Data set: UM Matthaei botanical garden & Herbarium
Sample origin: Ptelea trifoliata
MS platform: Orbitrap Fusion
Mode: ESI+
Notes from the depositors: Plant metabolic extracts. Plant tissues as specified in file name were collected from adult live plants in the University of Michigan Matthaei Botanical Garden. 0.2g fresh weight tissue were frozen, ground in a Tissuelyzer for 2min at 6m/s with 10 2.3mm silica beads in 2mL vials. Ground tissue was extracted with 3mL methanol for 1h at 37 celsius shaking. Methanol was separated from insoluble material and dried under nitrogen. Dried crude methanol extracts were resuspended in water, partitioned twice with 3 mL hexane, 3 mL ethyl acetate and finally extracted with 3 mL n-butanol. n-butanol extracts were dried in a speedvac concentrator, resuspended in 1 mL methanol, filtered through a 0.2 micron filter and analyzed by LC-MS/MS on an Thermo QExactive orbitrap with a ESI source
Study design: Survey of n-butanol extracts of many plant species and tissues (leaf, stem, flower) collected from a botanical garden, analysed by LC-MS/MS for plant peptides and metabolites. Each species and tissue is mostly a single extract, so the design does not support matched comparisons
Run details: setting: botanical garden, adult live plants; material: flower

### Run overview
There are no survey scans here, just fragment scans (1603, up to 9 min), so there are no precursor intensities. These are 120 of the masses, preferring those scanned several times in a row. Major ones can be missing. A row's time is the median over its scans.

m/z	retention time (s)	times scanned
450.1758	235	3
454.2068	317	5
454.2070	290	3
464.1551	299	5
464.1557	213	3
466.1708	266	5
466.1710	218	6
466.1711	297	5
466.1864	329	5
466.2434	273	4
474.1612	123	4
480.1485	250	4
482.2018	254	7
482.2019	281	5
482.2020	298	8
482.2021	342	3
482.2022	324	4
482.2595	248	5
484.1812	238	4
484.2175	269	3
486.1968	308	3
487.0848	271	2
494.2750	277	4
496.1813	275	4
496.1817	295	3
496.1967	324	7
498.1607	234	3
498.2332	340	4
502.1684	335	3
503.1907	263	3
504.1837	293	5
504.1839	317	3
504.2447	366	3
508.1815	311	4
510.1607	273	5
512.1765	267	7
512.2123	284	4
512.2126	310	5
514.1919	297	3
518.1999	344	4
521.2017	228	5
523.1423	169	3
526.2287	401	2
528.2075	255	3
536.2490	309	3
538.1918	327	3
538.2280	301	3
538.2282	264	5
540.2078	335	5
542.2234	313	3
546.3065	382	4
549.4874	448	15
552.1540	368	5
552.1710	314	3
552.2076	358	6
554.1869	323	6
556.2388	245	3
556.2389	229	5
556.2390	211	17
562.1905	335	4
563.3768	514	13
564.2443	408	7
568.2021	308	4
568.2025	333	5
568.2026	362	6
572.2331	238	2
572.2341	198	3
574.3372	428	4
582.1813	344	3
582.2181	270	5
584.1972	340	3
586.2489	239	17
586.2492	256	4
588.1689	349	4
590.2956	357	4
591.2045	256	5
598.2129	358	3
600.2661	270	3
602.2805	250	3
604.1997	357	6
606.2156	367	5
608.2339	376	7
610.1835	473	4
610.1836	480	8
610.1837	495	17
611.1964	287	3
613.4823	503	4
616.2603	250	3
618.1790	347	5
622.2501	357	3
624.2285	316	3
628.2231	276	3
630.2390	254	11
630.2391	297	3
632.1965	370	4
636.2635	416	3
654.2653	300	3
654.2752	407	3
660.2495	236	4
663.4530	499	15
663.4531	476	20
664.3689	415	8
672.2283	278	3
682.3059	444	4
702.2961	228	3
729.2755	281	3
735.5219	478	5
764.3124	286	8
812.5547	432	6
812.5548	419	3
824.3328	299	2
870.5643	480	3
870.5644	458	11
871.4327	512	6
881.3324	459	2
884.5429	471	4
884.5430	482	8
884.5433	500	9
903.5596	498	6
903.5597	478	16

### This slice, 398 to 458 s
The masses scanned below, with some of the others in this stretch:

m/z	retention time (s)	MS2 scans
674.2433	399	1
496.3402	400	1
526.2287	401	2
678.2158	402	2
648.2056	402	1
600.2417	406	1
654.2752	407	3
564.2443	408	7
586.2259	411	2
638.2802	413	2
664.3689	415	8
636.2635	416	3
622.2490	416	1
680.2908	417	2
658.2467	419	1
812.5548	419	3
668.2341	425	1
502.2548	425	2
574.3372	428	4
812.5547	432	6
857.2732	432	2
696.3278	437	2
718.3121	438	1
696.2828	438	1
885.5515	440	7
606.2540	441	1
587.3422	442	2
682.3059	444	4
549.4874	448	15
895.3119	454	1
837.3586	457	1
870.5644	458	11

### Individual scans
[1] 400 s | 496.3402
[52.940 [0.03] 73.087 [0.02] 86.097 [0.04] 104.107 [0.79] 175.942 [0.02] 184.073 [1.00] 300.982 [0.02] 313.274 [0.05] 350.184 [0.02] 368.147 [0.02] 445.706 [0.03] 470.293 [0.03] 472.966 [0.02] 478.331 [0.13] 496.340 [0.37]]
Level 3: LPC 16:0 | C24H50NO7P | [M+H]+.
Peaks:
496.340 = C24H51NO7P+ (precursor)
478.331 = C24H49NO6P+
313.274 = C19H37O3+
184.073 = C5H15NO4P+
104.107 = C5H14NO+

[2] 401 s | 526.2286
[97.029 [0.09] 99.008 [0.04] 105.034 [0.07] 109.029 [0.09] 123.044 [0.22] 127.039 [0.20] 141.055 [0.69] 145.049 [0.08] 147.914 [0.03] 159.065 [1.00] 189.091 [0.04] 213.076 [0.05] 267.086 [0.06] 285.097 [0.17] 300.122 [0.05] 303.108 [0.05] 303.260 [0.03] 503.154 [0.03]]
C25H36NO11+; most likely C25H32O11 as [M+NH4]+. No structure assigned. Confidence 0.95.
Peaks:
303.108 = C13H19O8+
300.122 = C17H18NO4+
285.097 = C13H17O7+
267.086 = C13H15O6+
213.076 = C10H13O5+
159.065 = C7H11O4+
145.049 = C6H9O4+
141.055 = C7H9O3+
127.039 = C6H7O3+
123.044 = C7H7O2+
109.029 = C6H5O2+
105.034 = C7H5O+
99.008 = C4H3O3+
97.029 = C5H5O2+

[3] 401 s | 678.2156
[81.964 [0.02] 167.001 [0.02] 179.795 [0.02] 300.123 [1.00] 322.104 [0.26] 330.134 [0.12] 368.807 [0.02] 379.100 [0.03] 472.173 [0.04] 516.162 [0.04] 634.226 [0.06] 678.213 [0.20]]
Formula candidates: C33H37NNaO13+, score 0.21.

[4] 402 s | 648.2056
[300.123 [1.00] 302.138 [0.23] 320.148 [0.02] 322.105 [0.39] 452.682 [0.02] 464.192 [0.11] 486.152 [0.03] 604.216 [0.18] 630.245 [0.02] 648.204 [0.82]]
Losses from the precursor: CO2 to 604.216. Formula candidates: C27H39NO15P+, score 0.26; C32H35NNaO12+, score 0.13.

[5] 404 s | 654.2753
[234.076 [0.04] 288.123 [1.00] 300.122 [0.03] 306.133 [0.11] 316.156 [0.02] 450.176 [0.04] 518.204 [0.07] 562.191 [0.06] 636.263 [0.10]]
Tentative composition C31H44NO14+. Another ion of the same compound would help confirm this. Confidence 0.81.
Peaks:
636.263 = C31H42NO13+
518.204 = C26H32NO10+
450.176 = C22H28NO9+
306.133 = C16H20NO5+
288.123 = C16H18NO4+

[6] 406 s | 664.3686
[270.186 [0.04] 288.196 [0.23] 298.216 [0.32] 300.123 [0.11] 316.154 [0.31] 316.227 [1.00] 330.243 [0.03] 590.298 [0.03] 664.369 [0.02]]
Formula candidates: C35H54NO11+, score 0.64. The first would be C35H50O11 as [M+NH4]+. Under C35H54NO11+: fragments: 316.227 C20H30NO2+, 316.154 C18H22NO4+, 300.123 C17H18NO4+, 298.216 C20H28NO+, 288.196 C18H26NO2+, 270.186 C18H24NO+.

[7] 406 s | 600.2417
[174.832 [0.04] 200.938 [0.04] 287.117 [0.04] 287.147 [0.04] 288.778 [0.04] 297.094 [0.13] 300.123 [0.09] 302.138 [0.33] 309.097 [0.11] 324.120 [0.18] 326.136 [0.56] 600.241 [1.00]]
Formula candidates: C29H39NNaO11+, score 0.45.

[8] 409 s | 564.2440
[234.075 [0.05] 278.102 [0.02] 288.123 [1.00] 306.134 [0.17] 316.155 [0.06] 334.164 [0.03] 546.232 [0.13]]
Composition C28H38NO11+; not identified further. Confidence 0.95.
Peaks:
546.232 = C28H36NO10+
316.155 = C18H22NO4+
306.134 = C16H20NO5+
288.123 = C16H18NO4+
234.075 = C12H12NO4+

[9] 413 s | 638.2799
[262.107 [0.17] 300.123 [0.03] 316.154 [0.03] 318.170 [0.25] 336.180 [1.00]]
Formula candidates: C31H44NO13+, score 0.63; C24H49NO16P+, score 0.09. The first would be C31H40O13 as [M+NH4]+. Under C31H44NO13+: assigned ions: 336.180 C18H26NO5+, 318.170 C18H24NO4+, 262.107 C14H16NO4+.

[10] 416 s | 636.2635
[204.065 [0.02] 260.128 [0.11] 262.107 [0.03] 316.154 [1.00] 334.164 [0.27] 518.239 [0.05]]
Formula candidates: C31H42NO13+, score 0.28; C29H43NNaO13+, score 0.17.

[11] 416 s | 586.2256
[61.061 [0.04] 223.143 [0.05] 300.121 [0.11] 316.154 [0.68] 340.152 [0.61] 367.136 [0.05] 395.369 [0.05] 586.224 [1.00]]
Composition C28H37NNaO11+; not identified further. Another ion of the same compound would help confirm this. Confidence 0.94.
Peaks:
586.224 = C28H37NNaO11+ (precursor)
367.136 = C16H24NaO8+
340.152 = C18H23NNaO4+
316.154 = C18H22NO4+
300.121 = C15H19NNaO4+

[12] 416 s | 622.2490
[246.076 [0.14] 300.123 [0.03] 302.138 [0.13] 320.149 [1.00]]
Tentative composition C30H40NO13+. Confidence 0.60.
Peaks:
320.149 = C17H22NO5+
302.138 = C17H20NO4+
246.076 = C13H12NO4+

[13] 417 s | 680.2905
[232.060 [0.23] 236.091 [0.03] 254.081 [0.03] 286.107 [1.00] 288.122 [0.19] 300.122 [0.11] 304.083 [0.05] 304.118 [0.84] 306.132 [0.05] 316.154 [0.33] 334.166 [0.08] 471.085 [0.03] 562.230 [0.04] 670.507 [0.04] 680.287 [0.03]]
Tentative composition C33H46NO14+. Confidence 0.80.
Peaks:
680.287 = C33H46NO14+ (precursor)
562.230 = C28H36NO11+
334.166 = C18H24NO5+
316.154 = C18H22NO4+
306.132 = C16H20NO5+
304.118 = C16H18NO5+
304.083 = C15H14NO6+
300.122 = C17H18NO4+
288.122 = C16H18NO4+
286.107 = C16H16NO4+
232.060 = C12H10NO4+

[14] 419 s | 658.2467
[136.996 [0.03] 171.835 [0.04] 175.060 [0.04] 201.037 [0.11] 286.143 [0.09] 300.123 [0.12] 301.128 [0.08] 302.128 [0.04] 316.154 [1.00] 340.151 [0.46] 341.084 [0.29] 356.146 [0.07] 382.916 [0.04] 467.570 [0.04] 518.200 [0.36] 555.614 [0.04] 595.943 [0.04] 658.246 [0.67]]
Formula candidates: C31H41NNaO13+, score 0.18.

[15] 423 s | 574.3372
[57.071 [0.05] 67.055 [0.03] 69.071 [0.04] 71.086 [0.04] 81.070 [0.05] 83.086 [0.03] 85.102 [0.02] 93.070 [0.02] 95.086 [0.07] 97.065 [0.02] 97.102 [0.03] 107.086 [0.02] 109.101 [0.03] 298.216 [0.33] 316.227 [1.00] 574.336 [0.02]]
Tentative composition C32H48NO8+. Confidence 0.52.
Peaks:
574.336 = C32H48NO8+ (precursor)
316.227 = C20H30NO2+
298.216 = C20H28NO+
95.086 = C7H11+
81.070 = C6H9+
57.071 = C4H9+

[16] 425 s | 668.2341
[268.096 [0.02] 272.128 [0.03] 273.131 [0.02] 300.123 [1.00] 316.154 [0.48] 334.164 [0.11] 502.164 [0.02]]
Formula candidates: C34H38NO13+, score 0.51. Under C34H38NO13+: assigned product ions: 334.164 C18H24NO5+, 316.154 C18H22NO4+, 300.123 C17H18NO4+.

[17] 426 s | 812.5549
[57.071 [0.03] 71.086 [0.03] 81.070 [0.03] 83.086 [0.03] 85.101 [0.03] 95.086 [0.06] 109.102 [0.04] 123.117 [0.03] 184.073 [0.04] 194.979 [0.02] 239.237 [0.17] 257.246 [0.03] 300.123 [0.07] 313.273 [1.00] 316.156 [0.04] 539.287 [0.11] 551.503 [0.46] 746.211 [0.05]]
[M+NH4]+ of SQDG 16:0_16:0, C41H78O12S (rule-based lipid annotation).
Peaks:
551.503 = C35H67O4+
539.287 = C25H47O10S+
313.273 = C19H37O3+
300.123 = C17H18NO4+
239.237 = C16H31O+
109.102 = C8H13+
95.086 = C7H11+

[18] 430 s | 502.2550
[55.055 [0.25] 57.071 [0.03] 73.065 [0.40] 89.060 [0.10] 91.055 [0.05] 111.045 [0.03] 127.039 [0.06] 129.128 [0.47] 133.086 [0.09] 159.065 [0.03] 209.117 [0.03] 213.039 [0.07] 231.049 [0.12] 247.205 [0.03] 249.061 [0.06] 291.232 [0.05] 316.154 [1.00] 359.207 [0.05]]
Fragments with one fitting formula: 133.086 C6H13O3+, 129.128 C8H17O+, 127.039 C6H7O3+, 91.055 C7H7+, 89.060 C4H9O2+, 73.065 C4H9O+, 55.055 C4H7+. Formula candidates: C26H36N3O7+, score 0.16.

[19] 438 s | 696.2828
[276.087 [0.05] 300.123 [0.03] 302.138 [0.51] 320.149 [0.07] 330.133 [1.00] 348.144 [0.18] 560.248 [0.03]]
Formula candidates: C31H47NNaO15+, score 0.15; C33H46NO15+, score 0.08.

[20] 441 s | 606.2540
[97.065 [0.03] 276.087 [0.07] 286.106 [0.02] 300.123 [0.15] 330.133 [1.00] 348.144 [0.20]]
Tentative composition C30H40NO12+. Confidence 0.73.
Peaks:
348.144 = C18H22NO6+
330.133 = C18H20NO5+
300.123 = C17H18NO4+
276.087 = C14H14NO5+
Ranked candidates for C30H39NO12 [M+H]+:
C=CC1C(OC2(CO)OC(CO)C34OC(CCCO)=c5[nH]ccc5=C3CCC2(O)C4O)CC=C(C(=O)OC)C1CC(=O)O, p=26%
not listed, p=74%

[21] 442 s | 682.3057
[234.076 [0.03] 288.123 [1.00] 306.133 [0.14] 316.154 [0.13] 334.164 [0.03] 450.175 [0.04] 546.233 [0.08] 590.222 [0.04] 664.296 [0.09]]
Formula candidates: C33H48NO14+, score 0.77; C28H48N3O16+, score 0.11. Under C33H48NO14+: assigned ions: 664.296 C33H46NO13+, 546.233 C28H36NO10+, 316.154 C18H22NO4+, 306.133 C16H20NO5+, 288.123 C16H18NO4+.

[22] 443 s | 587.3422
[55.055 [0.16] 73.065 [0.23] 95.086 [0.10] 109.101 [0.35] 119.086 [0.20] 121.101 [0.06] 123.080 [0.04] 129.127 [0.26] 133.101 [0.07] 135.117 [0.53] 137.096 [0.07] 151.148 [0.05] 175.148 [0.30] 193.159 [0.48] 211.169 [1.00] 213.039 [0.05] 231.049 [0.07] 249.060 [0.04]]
Composition C30H51O11+; not identified further. Confidence 0.93.
Peaks:
249.060 = C9H13O8+
231.049 = C9H11O7+
213.039 = C9H9O6+
211.169 = C13H23O2+
193.159 = C13H21O+
175.148 = C13H19+
151.148 = C11H19+
137.096 = C9H13O+
135.117 = C10H15+
133.101 = C10H13+
129.127 = C8H17O+
123.080 = C8H11O+
121.101 = C9H13+
119.086 = C9H11+
109.101 = C8H13+
95.086 = C7H11+
73.065 = C4H9O+
55.055 = C4H7+

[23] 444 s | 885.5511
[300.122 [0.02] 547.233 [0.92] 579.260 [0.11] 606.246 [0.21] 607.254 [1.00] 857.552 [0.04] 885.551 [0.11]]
[M+H]+ of C55H72N4O6; a weak lead is Pheophytin-b, C=Cc1c(C)c2cc3nc(c4c5[nH]c(cc6nc(cc1[nH]2)C(C=O)=C6CC)c(C)c5C(=O)C4C(=O)OC)C(CCC(=O)OCC=C(C)CCCC(C)CCCC(C)CCCC(C)C)C3C or something close to it. Confidence 0.67. Likely class: Tetrapyrroles and derivatives.
Peaks:
885.551 = C55H73N4O6+ (precursor)
607.254 = C35H35N4O6+
606.246 = C35H34N4O6+•
579.260 = C34H35N4O5+
547.233 = C33H31N4O4+

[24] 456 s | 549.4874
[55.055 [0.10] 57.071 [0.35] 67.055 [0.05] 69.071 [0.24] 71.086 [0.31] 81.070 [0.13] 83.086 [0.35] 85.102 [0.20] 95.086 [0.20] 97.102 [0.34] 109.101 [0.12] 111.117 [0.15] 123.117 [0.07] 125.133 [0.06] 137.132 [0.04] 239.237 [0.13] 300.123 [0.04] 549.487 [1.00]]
Composition C35H65O4+; not identified further. Confidence 0.99.
Peaks:
549.487 = C35H65O4+ (precursor)
239.237 = C16H31O+
137.132 = C10H17+
125.133 = C9H17+
123.117 = C9H15+
111.117 = C8H15+
109.101 = C8H13+
97.102 = C7H13+
95.086 = C7H11+
85.102 = C6H13+
83.086 = C6H11+
81.070 = C6H9+
71.086 = C5H11+
69.071 = C5H9+
67.055 = C5H7+
57.071 = C4H9+
55.055 = C4H7+

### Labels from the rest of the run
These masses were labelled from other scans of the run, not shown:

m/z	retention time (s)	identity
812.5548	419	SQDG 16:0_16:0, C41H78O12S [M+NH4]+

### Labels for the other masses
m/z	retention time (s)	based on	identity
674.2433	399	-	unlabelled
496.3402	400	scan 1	LPC 16:0, C24H50NO7P [M+H]+
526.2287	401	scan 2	probably C25H32O11 [M+NH4]+
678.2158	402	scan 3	unlabelled
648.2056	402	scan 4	unlabelled
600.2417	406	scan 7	unlabelled
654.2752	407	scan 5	tentatively C31H44NO14+
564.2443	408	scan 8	C28H38NO11+
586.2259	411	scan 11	probably C28H37NNaO11+
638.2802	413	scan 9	unlabelled
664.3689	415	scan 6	unlabelled
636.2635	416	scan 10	unlabelled
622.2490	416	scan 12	tentatively C30H40NO13+
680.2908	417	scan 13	tentatively C33H46NO14+
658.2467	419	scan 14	unlabelled
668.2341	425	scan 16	unlabelled
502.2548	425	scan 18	unlabelled
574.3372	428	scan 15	tentatively C32H48NO8+
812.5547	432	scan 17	SQDG 16:0_16:0, C41H78O12S [M+NH4]+
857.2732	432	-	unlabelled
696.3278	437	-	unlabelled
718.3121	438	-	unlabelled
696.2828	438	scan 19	unlabelled
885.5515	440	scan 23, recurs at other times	tentatively Pheophytin-b or an isomer, C55H72N4O6 [M+H]+ (perhaps background, or a peak's tail)
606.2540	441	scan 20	tentatively C30H40NO12+
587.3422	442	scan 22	C30H51O11+
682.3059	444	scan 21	unlabelled
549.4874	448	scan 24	C35H65O4+
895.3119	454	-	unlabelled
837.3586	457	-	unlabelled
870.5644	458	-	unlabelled